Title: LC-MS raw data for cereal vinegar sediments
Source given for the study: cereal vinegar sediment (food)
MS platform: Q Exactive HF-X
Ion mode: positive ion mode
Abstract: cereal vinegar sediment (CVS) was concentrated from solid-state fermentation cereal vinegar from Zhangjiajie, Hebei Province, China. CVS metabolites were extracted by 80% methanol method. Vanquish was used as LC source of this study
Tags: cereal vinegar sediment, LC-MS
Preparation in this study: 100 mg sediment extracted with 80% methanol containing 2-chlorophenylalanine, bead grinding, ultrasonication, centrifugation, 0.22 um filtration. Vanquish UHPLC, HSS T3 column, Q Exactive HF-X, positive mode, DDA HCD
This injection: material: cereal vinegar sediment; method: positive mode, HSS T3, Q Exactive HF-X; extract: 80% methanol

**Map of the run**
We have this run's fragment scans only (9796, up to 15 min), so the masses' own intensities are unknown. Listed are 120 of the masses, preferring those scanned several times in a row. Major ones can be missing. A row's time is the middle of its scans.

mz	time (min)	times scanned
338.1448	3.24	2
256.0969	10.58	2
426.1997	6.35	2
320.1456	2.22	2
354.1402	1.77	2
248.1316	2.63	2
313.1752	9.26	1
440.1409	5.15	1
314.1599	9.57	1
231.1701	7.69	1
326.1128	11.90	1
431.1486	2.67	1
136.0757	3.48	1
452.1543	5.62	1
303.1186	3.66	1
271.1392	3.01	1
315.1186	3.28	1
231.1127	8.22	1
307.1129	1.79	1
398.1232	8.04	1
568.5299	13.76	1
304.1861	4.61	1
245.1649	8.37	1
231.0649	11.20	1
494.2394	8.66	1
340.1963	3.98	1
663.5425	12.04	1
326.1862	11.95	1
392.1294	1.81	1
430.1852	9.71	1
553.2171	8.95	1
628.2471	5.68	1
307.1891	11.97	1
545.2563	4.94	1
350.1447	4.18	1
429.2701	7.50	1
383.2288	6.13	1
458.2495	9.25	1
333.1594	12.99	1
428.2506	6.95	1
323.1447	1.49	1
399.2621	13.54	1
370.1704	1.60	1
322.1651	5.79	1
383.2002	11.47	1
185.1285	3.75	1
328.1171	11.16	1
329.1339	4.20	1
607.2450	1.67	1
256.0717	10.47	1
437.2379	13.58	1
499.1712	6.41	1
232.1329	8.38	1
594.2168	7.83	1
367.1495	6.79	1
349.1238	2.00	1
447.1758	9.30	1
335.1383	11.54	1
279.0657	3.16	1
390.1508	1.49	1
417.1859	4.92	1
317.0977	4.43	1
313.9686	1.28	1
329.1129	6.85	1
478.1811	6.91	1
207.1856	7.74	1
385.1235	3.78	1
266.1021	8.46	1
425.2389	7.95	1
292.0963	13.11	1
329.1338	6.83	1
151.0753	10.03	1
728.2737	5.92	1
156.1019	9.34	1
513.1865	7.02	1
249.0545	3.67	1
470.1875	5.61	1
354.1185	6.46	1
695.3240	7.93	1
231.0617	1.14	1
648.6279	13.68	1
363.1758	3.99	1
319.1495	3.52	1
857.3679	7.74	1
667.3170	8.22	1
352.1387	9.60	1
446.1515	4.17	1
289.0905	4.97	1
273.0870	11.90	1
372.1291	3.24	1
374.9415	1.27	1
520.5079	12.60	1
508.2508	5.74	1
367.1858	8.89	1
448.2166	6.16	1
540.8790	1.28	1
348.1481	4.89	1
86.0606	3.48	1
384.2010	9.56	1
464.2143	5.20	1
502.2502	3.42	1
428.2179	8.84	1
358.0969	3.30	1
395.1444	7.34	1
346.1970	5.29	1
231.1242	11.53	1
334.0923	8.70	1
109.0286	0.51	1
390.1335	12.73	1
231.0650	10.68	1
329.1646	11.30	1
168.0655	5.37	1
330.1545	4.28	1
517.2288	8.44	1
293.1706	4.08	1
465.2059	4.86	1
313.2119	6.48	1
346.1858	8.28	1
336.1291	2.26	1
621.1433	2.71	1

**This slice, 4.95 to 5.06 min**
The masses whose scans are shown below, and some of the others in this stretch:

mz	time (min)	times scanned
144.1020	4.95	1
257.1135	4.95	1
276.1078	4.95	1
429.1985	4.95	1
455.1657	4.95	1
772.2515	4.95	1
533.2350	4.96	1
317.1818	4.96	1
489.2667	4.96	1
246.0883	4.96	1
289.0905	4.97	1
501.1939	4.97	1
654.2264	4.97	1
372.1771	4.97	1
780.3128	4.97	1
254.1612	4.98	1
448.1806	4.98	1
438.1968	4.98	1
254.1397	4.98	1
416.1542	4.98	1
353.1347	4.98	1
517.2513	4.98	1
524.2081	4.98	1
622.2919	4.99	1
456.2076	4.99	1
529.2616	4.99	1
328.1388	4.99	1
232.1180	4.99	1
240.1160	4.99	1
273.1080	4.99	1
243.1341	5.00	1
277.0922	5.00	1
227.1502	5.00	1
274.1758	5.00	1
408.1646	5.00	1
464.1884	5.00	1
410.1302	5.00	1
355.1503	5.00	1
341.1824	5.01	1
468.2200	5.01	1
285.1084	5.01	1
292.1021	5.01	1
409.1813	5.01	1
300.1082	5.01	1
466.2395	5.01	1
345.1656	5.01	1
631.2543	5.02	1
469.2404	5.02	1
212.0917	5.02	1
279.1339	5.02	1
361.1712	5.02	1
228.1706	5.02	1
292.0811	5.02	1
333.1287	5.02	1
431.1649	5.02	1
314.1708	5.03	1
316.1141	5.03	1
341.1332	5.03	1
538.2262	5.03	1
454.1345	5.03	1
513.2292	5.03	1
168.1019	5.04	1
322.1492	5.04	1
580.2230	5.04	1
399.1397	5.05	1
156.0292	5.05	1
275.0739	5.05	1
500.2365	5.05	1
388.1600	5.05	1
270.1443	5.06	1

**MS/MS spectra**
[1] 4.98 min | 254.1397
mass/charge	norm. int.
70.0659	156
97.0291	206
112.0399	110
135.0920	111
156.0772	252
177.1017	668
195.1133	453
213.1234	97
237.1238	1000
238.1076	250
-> Composition C13H20NO4+; not identified further. A better scan would help confirm this. Much of the strong signal is not assigned to this ion.

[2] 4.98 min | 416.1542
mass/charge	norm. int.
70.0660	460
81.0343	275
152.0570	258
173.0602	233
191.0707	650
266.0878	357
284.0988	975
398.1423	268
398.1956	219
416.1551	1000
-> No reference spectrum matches. No formula scored well. Small ions: 81.0343 C5H5O+, 70.0660 C4H8N+.

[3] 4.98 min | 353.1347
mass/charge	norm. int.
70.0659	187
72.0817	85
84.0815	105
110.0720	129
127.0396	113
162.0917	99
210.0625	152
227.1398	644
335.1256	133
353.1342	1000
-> Ion formula probably C16H21N2O7+. The call may need more than this one scan.
Fragment ions:
70.0659: C4H8N+
72.0817: C4H10N+
84.0815: C5H10N+
127.0396: C6H7O3+
162.0917: C10H12NO+ loss of C6H9NO6
210.0625: C6H12NO7+ loss of C10H9N
335.1256: C16H19N2O6+ loss of H2O
353.1342: C16H21N2O7+ precursor

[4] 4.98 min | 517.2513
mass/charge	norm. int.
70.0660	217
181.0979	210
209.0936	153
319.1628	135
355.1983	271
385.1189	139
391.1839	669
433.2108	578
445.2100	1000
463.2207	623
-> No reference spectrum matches. No formula scored well. Mass differences fit 3 H2O to 463.2207. Small ions: 70.0660 C4H8N+.

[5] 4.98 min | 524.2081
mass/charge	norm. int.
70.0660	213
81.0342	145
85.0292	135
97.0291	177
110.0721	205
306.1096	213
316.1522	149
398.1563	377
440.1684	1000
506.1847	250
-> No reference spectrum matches. No formula scored well. Small ions: 110.0721 C5H8N3+, 97.0291 C5H5O2+, 85.0292 C4H5O2+, 81.0342 C5H5O+, 70.0660 C4H8N+.

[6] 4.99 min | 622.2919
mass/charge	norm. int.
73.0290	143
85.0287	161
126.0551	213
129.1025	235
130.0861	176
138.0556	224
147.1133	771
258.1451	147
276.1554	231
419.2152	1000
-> Tentatively CC(=O)NC1C(O)OC(CO)C(O)C1OC(C)C(=O)NC(C)C(=O)NC(CCC(=O)NC(CCCCN)C(=O)O)C(=O)O or a related isomer (C25H43N5O13, [M+H]+). Class: Saccharolipids.
Fragment ions:
73.0290: C3H5O2+
85.0287: C4H5O2+
126.0551: C6H8NO2+
129.1025: C6H13N2O+
130.0861: C6H12NO2+
138.0556: C7H8NO2+
147.1133: C6H15N2O2+
258.1451: C11H20N3O4+
419.2152: C17H31N4O8+
Chance of each structure for C25H43N5O13 [M+H]+:
CC(=O)NC1C(O)OC(CO)C(O)C1OC(C)C(=O)NC(C)C(=O)NC(CCC(=O)NC(CCCCN)C(=O)O)C(=O)O: 0.16
none of these: 0.84

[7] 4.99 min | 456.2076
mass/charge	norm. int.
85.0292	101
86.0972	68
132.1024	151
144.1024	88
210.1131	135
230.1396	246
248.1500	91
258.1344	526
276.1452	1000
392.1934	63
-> Ion C18H34NO12+, likely [M+H]+ of C18H33NO12; structure open.
Fragment ions:
85.0292: C4H5O2+
86.0972: C5H12N+
132.1024: C6H14NO2+
144.1024: C7H14NO2+
210.1131: C11H16NO3+
230.1396: C11H20NO4+
248.1500: C11H22NO5+
258.1344: C12H20NO5+ loss of C6H14O7
276.1452: C12H22NO6+ loss of C6H12O6
392.1934: C17H30NO9+ loss of CH2O2 + H2O
Chance of each structure for C18H33NO12 [M+H]+:
CC(C)CC(NCC1(O)OCC(O)C(OC2OC(CO)C(O)C(O)C2O)C1O)C(=O)O: 0.23
CC(C)CC(NCC1(O)OC(CO)C(OC2OC(CO)C(O)C(O)C2O)C1O)C(=O)O: 0.13
none of these: 0.64

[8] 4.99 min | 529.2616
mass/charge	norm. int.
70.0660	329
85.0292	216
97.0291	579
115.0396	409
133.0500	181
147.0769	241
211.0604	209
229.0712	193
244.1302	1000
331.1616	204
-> Ion formula probably C22H37N6O9+. The call may need more than this one scan.
Fragment ions:
70.0660: C4H8N+
85.0292: C4H5O2+
97.0291: C5H5O2+
115.0396: C5H7O3+
133.0500: C5H9O4+
147.0769: C5H11N2O3+
211.0604: C10H11O5+
229.0712: C10H13O6+
244.1302: C10H18N3O4+
331.1616: C13H23N4O6+ loss of C9H14N2O3

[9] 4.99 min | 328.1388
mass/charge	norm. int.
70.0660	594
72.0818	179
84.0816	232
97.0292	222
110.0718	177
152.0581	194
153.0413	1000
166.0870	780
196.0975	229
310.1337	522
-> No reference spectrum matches. No formula scored well. Mass differences fit C5H8O4 to 196.0975, C6H10O5 to 166.0870. Small ions: 110.0718 C5H8N3+, 97.0292 C5H5O2+, 84.0816 C5H10N+, 70.0660 C4H8N+.

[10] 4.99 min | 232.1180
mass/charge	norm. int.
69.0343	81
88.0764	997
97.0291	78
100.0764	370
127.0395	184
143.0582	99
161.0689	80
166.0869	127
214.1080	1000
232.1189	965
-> Composition C10H18NO5+; not identified further.
Fragment ions:
69.0343: C4H5O+ loss of C6H13NO4
88.0764: C4H10NO+ loss of C6H8O4
97.0291: C5H5O2+ loss of C5H13NO3
100.0764: C5H10NO+ loss of C5H8O4
127.0395: C6H7O3+ loss of C4H11NO2
166.0869: C9H12NO2+
214.1080: C10H16NO4+ loss of H2O
232.1189: C10H18NO5+ precursor

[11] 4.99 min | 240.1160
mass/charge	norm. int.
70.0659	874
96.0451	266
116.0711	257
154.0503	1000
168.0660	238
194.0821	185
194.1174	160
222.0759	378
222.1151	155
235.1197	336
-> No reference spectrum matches. No formula scored well. Small ions: 96.0451 C5H6NO+, 70.0659 C4H8N+.

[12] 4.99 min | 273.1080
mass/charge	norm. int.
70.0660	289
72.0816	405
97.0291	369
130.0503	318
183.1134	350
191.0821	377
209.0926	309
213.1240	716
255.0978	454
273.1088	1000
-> Composition C11H17N2O6+; not identified further.
Fragment ions:
70.0660: C4H8N+
72.0816: C4H10N+
97.0291: C5H5O2+ loss of C6H12N2O4
130.0503: C5H8NO3+ loss of C6H9NO3
183.1134: C9H15N2O2+ loss of C2H2O4
191.0821: C10H11N2O2+
209.0926: C10H13N2O3+ loss of CH2O2 + H2O
255.0978: C11H15N2O5+ loss of H2O
273.1088: C11H17N2O6+ precursor

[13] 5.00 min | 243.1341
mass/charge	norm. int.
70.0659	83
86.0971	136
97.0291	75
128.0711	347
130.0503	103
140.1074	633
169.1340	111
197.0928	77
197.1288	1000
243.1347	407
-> Ion C11H19N2O4+, likely [M+H]+ of C11H18N2O4; structure open. Class: Carboxylic acids and derivatives.
Fragment ions:
70.0659: C4H8N+ loss of C7H11NO4
86.0971: C5H12N+ loss of C6H7NO4
97.0291: C5H5O2+ loss of C6H14N2O2
128.0711: C6H10NO2+ loss of C5H9NO2
130.0503: C5H8NO3+ loss of C6H11NO
140.1074: C8H14NO+ loss of C3H5NO3
169.1340: C9H17N2O+ loss of C2H2O3
197.0928: C9H13N2O3+ loss of C2H6O
197.1288: C10H17N2O2+ loss of CH2O2
243.1347: C11H19N2O4+ precursor

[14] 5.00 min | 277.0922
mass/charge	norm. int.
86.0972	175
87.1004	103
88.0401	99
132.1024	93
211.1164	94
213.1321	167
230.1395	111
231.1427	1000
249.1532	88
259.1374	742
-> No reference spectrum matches. No formula scored well. Small ions: 88.0401 C3H6NO2+, 86.0972 C5H12N+.

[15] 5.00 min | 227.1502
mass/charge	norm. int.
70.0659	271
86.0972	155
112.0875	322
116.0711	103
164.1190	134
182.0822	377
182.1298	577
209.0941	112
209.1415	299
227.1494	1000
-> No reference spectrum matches. No formula scored well. Mass differences fit H2O to 209.1415, CH3NO to 182.1298. Small ions: 164.1190 C9H14N3+, 116.0711 C5H10NO2+, 112.0875 C5H10N3+, 86.0972 C5H12N+, 70.0659 C4H8N+.

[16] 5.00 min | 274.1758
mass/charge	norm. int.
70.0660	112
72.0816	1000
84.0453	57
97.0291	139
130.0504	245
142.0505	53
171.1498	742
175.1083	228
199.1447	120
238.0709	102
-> Tentatively Val-Val-Gly, CC(C)C(N)C(=O)NC(C(=O)NCC(=O)O)C(C)C or a related isomer (C12H23N3O4, [M+H]+).
Fragment ions:
70.0660: C4H8N+
72.0816: C4H10N+
84.0453: C4H6NO+ loss of C8H18N2O3
97.0291: C5H5O2+ loss of C7H19N3O2
130.0504: C5H8NO3+ loss of C7H16N2O
142.0505: C6H8NO3+ loss of C6H16N2O
171.1498: C9H19N2O+ loss of C3H5NO3
175.1083: C7H15N2O3+ loss of C5H9NO
199.1447: C10H19N2O2+ loss of C2H5NO2

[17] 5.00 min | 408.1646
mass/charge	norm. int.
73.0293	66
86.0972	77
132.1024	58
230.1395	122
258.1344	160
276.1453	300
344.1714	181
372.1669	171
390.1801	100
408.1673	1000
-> Ion formula probably C20H26NO8+.
Fragment ions:
73.0293: C3H5O2+
86.0972: C5H12N+
132.1024: C6H14NO2+
230.1395: C11H20NO4+ loss of C9H6O4
258.1344: C12H20NO5+ loss of C8H6O3
276.1453: C12H22NO6+ loss of C8H4O2
408.1673: C20H26NO8+ precursor

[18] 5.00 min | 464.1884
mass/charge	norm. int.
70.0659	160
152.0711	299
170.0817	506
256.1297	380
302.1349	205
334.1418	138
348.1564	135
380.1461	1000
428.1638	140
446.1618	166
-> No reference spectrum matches. Tentative formulas, best first: C21H31NNaO9+ 0.14. Small ions: 170.0817 C8H12NO3+, 152.0711 C8H10NO2+, 70.0659 C4H8N+.

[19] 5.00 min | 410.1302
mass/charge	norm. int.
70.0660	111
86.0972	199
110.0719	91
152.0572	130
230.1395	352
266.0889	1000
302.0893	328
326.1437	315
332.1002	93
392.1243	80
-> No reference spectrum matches. Tentative formulas, best first: C16H20N5O8+ 0.14. Small ions: 110.0719 C5H8N3+, 86.0972 C5H12N+, 70.0660 C4H8N+.

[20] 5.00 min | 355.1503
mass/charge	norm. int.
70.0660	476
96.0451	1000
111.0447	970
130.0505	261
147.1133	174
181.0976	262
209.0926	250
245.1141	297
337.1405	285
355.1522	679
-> Ion C16H23N2O7+, likely [M+H]+ of C16H22N2O7; structure open.
Fragment ions:
70.0660: C4H8N+
96.0451: C5H6NO+
111.0447: C6H7O2+
130.0505: C5H8NO3+
147.1133: C6H15N2O2+
181.0976: C9H13N2O2+ loss of C7H10O5
209.0926: C10H13N2O3+ loss of C6H10O4
245.1141: C10H17N2O5+ loss of C6H6O2
337.1405: C16H21N2O6+ loss of H2O
355.1522: C16H23N2O7+ precursor

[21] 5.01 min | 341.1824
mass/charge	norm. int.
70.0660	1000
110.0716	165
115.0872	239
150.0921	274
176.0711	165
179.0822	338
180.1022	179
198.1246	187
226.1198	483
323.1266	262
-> Ion C15H25N4O5+, likely [M+H]+ of C15H24N4O5; structure open. A better scan would help confirm this.
Fragment ions:
70.0660: C4H8N+
110.0716: C5H8N3+
115.0872: C5H11N2O+
150.0921: C9H12NO+ loss of C6H13N3O4
176.0711: C10H10NO2+ loss of C5H15N3O3
179.0822: C9H11N2O2+ loss of C6H14N2O3
180.1022: C10H14NO2+ loss of C5H11N3O3
198.1246: C9H16N3O2+ loss of C6H9NO3
226.1198: C10H16N3O3+ loss of C5H9NO2

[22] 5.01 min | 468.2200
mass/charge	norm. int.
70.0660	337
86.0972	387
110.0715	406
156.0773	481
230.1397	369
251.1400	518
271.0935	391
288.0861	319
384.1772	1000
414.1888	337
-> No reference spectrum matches. No formula scored well. Small ions: 156.0773 C6H10N3O2+, 110.0715 C5H8N3+, 86.0972 C5H12N+, 70.0660 C4H8N+.

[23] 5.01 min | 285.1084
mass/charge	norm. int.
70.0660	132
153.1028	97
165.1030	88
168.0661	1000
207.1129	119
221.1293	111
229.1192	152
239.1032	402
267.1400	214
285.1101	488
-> Ion C12H17N2O6+, likely [M+H]+ of C12H16N2O6; structure open.
Fragment ions:
70.0660: C4H8N+
153.1028: C8H13N2O+ loss of C4H4O5
165.1030: C9H13N2O+ loss of C3H4O5
168.0661: C8H10NO3+ loss of C4H7NO3
207.1129: C11H15N2O2+ loss of CH2O4
229.1192: C10H17N2O4+ loss of C2O2
239.1032: C11H15N2O4+ loss of CH2O2
285.1101: C12H17N2O6+ precursor

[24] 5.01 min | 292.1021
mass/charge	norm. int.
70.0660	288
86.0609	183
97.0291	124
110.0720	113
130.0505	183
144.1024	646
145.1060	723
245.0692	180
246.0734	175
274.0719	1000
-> Ion formula probably C11H18NO8+. Another ion of the same compound would help confirm this.

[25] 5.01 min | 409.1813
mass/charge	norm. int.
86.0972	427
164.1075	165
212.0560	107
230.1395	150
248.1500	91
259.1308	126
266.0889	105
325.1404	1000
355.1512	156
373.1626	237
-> Ion C16H29N2O10+, likely [M+H]+ of C16H28N2O10; structure open. Class: Carboxylic acids and derivatives.
Fragment ions:
86.0972: C5H12N+
164.1075: C10H14NO+
212.0560: C9H10NO5+
230.1395: C11H20NO4+ loss of C5H9NO6
248.1500: C11H22NO5+ loss of C5H7NO5
259.1308: C11H19N2O5+ loss of C5H10O5
266.0889: C9H16NO8+ loss of C7H13NO2
325.1404: C15H21N2O6+
355.1512: C16H23N2O7+ loss of 3 H2O
373.1626: C16H25N2O8+ loss of 2 H2O
Chance of each structure for C16H28N2O10 [M+H]+:
N-(1-deoxyfructos-1-yl)-isoleucyl-aspartate, CCC(C)C(NCC1(O)OCC(O)C(O)C1O)C(=O)NC(CC(=O)O)C(=O)O: 0.23
CC(C)CC(NCC(=O)C(O)C(O)C(O)CO)C(=O)NC(CC(=O)O)C(=O)O (in silico): 0.04
none of these: 0.73

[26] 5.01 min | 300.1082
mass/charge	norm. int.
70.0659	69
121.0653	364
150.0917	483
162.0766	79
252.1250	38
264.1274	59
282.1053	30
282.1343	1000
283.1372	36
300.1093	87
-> Ion formula probably C13H18NO7+. Another ion of the same compound would help confirm this.

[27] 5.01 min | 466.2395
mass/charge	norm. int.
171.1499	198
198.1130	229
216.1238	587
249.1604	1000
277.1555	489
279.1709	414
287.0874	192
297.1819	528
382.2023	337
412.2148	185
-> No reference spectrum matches. No formula scored well. Small ions: 171.1499 C9H19N2O+.

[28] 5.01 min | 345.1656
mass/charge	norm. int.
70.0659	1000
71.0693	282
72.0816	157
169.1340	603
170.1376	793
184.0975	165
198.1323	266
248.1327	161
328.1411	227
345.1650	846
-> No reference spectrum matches. No formula scored well. Mass differences fit NH3 to 328.1411, C6H8O6 to 169.1340. Small ions: 169.1340 C9H17N2O+, 72.0816 C4H10N+, 70.0659 C4H8N+.

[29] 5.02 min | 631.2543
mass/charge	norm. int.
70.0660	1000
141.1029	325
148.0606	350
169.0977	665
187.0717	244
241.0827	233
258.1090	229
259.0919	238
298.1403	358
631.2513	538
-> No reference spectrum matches. No formula scored well. Small ions: 169.0977 C8H13N2O2+, 141.1029 C7H13N2O+, 70.0660 C4H8N+.

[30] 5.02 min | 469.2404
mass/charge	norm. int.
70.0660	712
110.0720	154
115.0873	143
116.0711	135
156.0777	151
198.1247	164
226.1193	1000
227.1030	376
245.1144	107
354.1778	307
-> Ion C20H33N6O7+, likely [M+H]+ of C20H32N6O7; structure open. Class: Polypeptides.
Fragment ions:
70.0660: C4H8N+
110.0720: C5H8N3+
115.0873: C5H11N2O+
116.0711: C5H10NO2+
156.0777: C6H10N3O2+
198.1247: C9H16N3O2+
226.1193: C10H16N3O3+
227.1030: C10H15N2O4+
245.1144: C10H17N2O5+
354.1778: C15H24N5O5+ loss of C5H9NO2
Chance of each structure for C20H32N6O7 [M+H]+:
NC(=O)CCC(NC(=O)C1CCCN1)C(=O)NC(CCC(N)=O)C(=O)N1CCCC1C(=O)O (in silico): 0.16
none of these: 0.84

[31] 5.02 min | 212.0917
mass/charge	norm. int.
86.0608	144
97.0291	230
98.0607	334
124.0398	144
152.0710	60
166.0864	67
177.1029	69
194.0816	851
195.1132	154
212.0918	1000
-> Composition C10H14NO4+; not identified further.
Fragment ions:
86.0608: C4H8NO+ loss of C6H6O3
97.0291: C5H5O2+ loss of C5H9NO2
98.0607: C5H8NO+ loss of C5H6O3
124.0398: C6H6NO2+ loss of C4H8O2
152.0710: C8H10NO2+ loss of C2H4O2
166.0864: C9H12NO2+ loss of CH2O2
194.0816: C10H12NO3+ loss of H2O
212.0918: C10H14NO4+ precursor

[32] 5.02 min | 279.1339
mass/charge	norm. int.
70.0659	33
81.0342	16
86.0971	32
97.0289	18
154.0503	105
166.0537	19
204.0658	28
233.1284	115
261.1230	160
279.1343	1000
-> Ion formula probably C14H19N2O4+.

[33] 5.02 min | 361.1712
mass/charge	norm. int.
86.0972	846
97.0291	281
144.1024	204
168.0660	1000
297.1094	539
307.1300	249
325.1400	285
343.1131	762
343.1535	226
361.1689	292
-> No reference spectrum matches. No formula scored well. Small ions: 168.0660 C8H10NO3+, 144.1024 C7H14NO2+, 97.0291 C5H5O2+, 86.0972 C5H12N+.

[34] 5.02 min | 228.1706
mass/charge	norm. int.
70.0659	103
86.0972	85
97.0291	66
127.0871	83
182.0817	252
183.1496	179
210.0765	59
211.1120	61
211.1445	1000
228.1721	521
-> Ion formula probably C11H22N3O2+. The call may need more than this one scan.
Fragment ions:
70.0659: C4H8N+ loss of C7H14N2O2
86.0972: C5H12N+ loss of C6H10N2O2
97.0291: C5H5O2+ loss of C6H17N3
127.0871: C6H11N2O+ loss of C5H11NO
183.1496: C10H19N2O+ loss of CH3NO
211.1445: C11H19N2O2+ loss of NH3
228.1721: C11H22N3O2+ precursor
Chance of each structure for C11H21N3O2 [M+H]+:
3-(4-aminobutyl)-6-propan-2-ylpiperazine-2,5-dione, CC(C)C1NC(=O)C(CCCCN)NC1=O (in silico): 0.13
none of these: 0.87

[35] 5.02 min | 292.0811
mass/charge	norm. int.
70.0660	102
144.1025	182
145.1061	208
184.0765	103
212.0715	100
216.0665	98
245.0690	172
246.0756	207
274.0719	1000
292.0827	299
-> Ion C14H14NO6+, likely [M+H]+ of C14H13NO6; structure open.
Fragment ions:
70.0660: C4H8N+
184.0765: C12H10NO+ loss of C2H4O5
212.0715: C13H10NO2+ loss of CH4O4
216.0665: C12H10NO3+ loss of C2H4O3
245.0690: C13H11NO4+•
274.0719: C14H12NO5+ loss of H2O
292.0827: C14H14NO6+ precursor

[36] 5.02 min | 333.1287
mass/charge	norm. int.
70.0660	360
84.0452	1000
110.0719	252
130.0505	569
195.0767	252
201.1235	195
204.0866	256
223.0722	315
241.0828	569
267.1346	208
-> Formula C13H20N2O8 ([M+H]+), rings plus double bonds: 5. No structure assigned.
Fragment ions:
70.0660: C4H8N+
84.0452: C4H6NO+
130.0505: C5H8NO3+
195.0767: C9H11N2O3+ loss of C4H10O5
201.1235: C9H17N2O3+ loss of C4H4O5
204.0866: C8H14NO5+ loss of C5H7NO3
223.0722: C10H11N2O4+
241.0828: C10H13N2O5+ loss of C3H8O3

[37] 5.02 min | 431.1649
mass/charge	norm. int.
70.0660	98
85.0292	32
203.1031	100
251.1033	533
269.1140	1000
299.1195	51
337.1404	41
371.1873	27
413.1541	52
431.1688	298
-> Appears at about the same time as scan 25, and together they fit one molecule, C16H28N2O10, as [M+H]+ there and [M+Na]+ here. Going by this scan only: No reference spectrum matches. No formula scored well. Mass differences fit C6H10O5 to 269.1140, C6H12O6 to 251.1033. Small ions: 70.0660 C4H8N+.

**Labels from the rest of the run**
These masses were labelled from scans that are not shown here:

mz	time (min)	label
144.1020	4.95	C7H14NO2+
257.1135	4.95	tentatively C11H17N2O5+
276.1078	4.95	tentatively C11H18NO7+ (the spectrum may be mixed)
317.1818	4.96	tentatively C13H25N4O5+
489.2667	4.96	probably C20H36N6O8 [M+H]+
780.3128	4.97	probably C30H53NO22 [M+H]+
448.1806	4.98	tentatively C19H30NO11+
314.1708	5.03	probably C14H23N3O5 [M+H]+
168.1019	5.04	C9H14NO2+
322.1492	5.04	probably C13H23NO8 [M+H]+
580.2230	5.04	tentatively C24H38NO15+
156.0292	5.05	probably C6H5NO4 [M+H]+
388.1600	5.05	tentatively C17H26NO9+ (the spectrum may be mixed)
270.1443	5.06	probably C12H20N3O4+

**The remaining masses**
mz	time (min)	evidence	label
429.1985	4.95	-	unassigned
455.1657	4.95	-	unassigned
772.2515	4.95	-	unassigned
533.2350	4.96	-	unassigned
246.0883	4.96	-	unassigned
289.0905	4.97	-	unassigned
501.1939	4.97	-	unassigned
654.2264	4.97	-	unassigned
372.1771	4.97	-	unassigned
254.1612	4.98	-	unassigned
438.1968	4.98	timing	probably [M+H-H2O]+ of the molecule that gives 456.2076 (C18H33NO12)
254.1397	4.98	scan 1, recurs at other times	probably C13H20NO4+ (the spectrum may be mixed) (perhaps background, or a peak's tail)
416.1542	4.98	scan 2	unassigned
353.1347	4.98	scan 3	tentatively C16H21N2O7+
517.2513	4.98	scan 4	unassigned
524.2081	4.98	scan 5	unassigned
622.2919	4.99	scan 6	tentatively CC(=O)NC1C(O)OC(CO)C(O)C1OC(C)C(=O)NC(C)C(=O)NC(CCC(=O)NC(CCCCN)C(=O)O)C(=O)O or an isomer, C25H43N5O13 [M+H]+
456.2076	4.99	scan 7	probably C18H33NO12 [M+H]+
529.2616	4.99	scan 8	tentatively C22H37N6O9+
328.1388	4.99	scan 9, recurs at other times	unassigned (perhaps background, or a peak's tail)
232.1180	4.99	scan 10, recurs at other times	C10H18NO5+ (perhaps background, or a peak's tail)
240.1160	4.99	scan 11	unassigned
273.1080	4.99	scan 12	C11H17N2O6+
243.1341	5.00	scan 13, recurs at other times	probably C11H18N2O4 [M+H]+ (perhaps background, or a peak's tail)
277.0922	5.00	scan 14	unassigned
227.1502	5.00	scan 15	unassigned
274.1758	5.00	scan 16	tentatively Val-Val-Gly or an isomer, C12H23N3O4 [M+H]+
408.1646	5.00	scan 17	tentatively C20H26NO8+
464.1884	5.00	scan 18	unassigned
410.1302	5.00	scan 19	unassigned
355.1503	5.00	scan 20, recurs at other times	probably C16H22N2O7 [M+H]+ (perhaps background, or a peak's tail)
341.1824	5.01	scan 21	probably C15H24N4O5 [M+H]+
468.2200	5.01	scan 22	unassigned
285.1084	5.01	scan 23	probably C12H16N2O6 [M+H]+
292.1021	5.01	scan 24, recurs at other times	tentatively C11H18NO8+ (perhaps background, or a peak's tail)
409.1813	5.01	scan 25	probably C16H28N2O10 [M+H]+
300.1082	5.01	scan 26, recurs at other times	tentatively C13H18NO7+ (perhaps background, or a peak's tail)
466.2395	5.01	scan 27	unassigned
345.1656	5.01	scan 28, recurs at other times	unassigned (perhaps background, or a peak's tail)
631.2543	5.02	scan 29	unassigned
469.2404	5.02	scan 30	probably C20H32N6O7 [M+H]+
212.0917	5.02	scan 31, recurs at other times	C10H14NO4+ (perhaps background, or a peak's tail)
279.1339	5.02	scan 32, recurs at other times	tentatively C14H19N2O4+ (perhaps background, or a peak's tail)
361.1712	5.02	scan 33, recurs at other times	unassigned (perhaps background, or a peak's tail)
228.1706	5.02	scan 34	tentatively C11H22N3O2+
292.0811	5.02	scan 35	probably C14H13NO6 [M+H]+
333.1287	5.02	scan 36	probably C13H20N2O8 [M+H]+
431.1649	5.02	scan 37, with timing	probably [M+Na]+ of the molecule that gives 409.1813 (C16H28N2O10)
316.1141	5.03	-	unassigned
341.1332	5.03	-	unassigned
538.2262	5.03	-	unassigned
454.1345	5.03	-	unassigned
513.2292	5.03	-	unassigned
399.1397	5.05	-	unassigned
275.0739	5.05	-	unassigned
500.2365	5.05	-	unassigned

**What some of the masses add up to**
- At 4.99 min, 2 masses probably come from one molecule, C18H33NO12: 456.2076 [M+H]+ and 438.1968 [M+H-H2O]+.
- At 5.01 min, 2 masses probably come from one molecule, C16H28N2O10: 409.1813 [M+H]+ and 431.1649 [M+Na]+.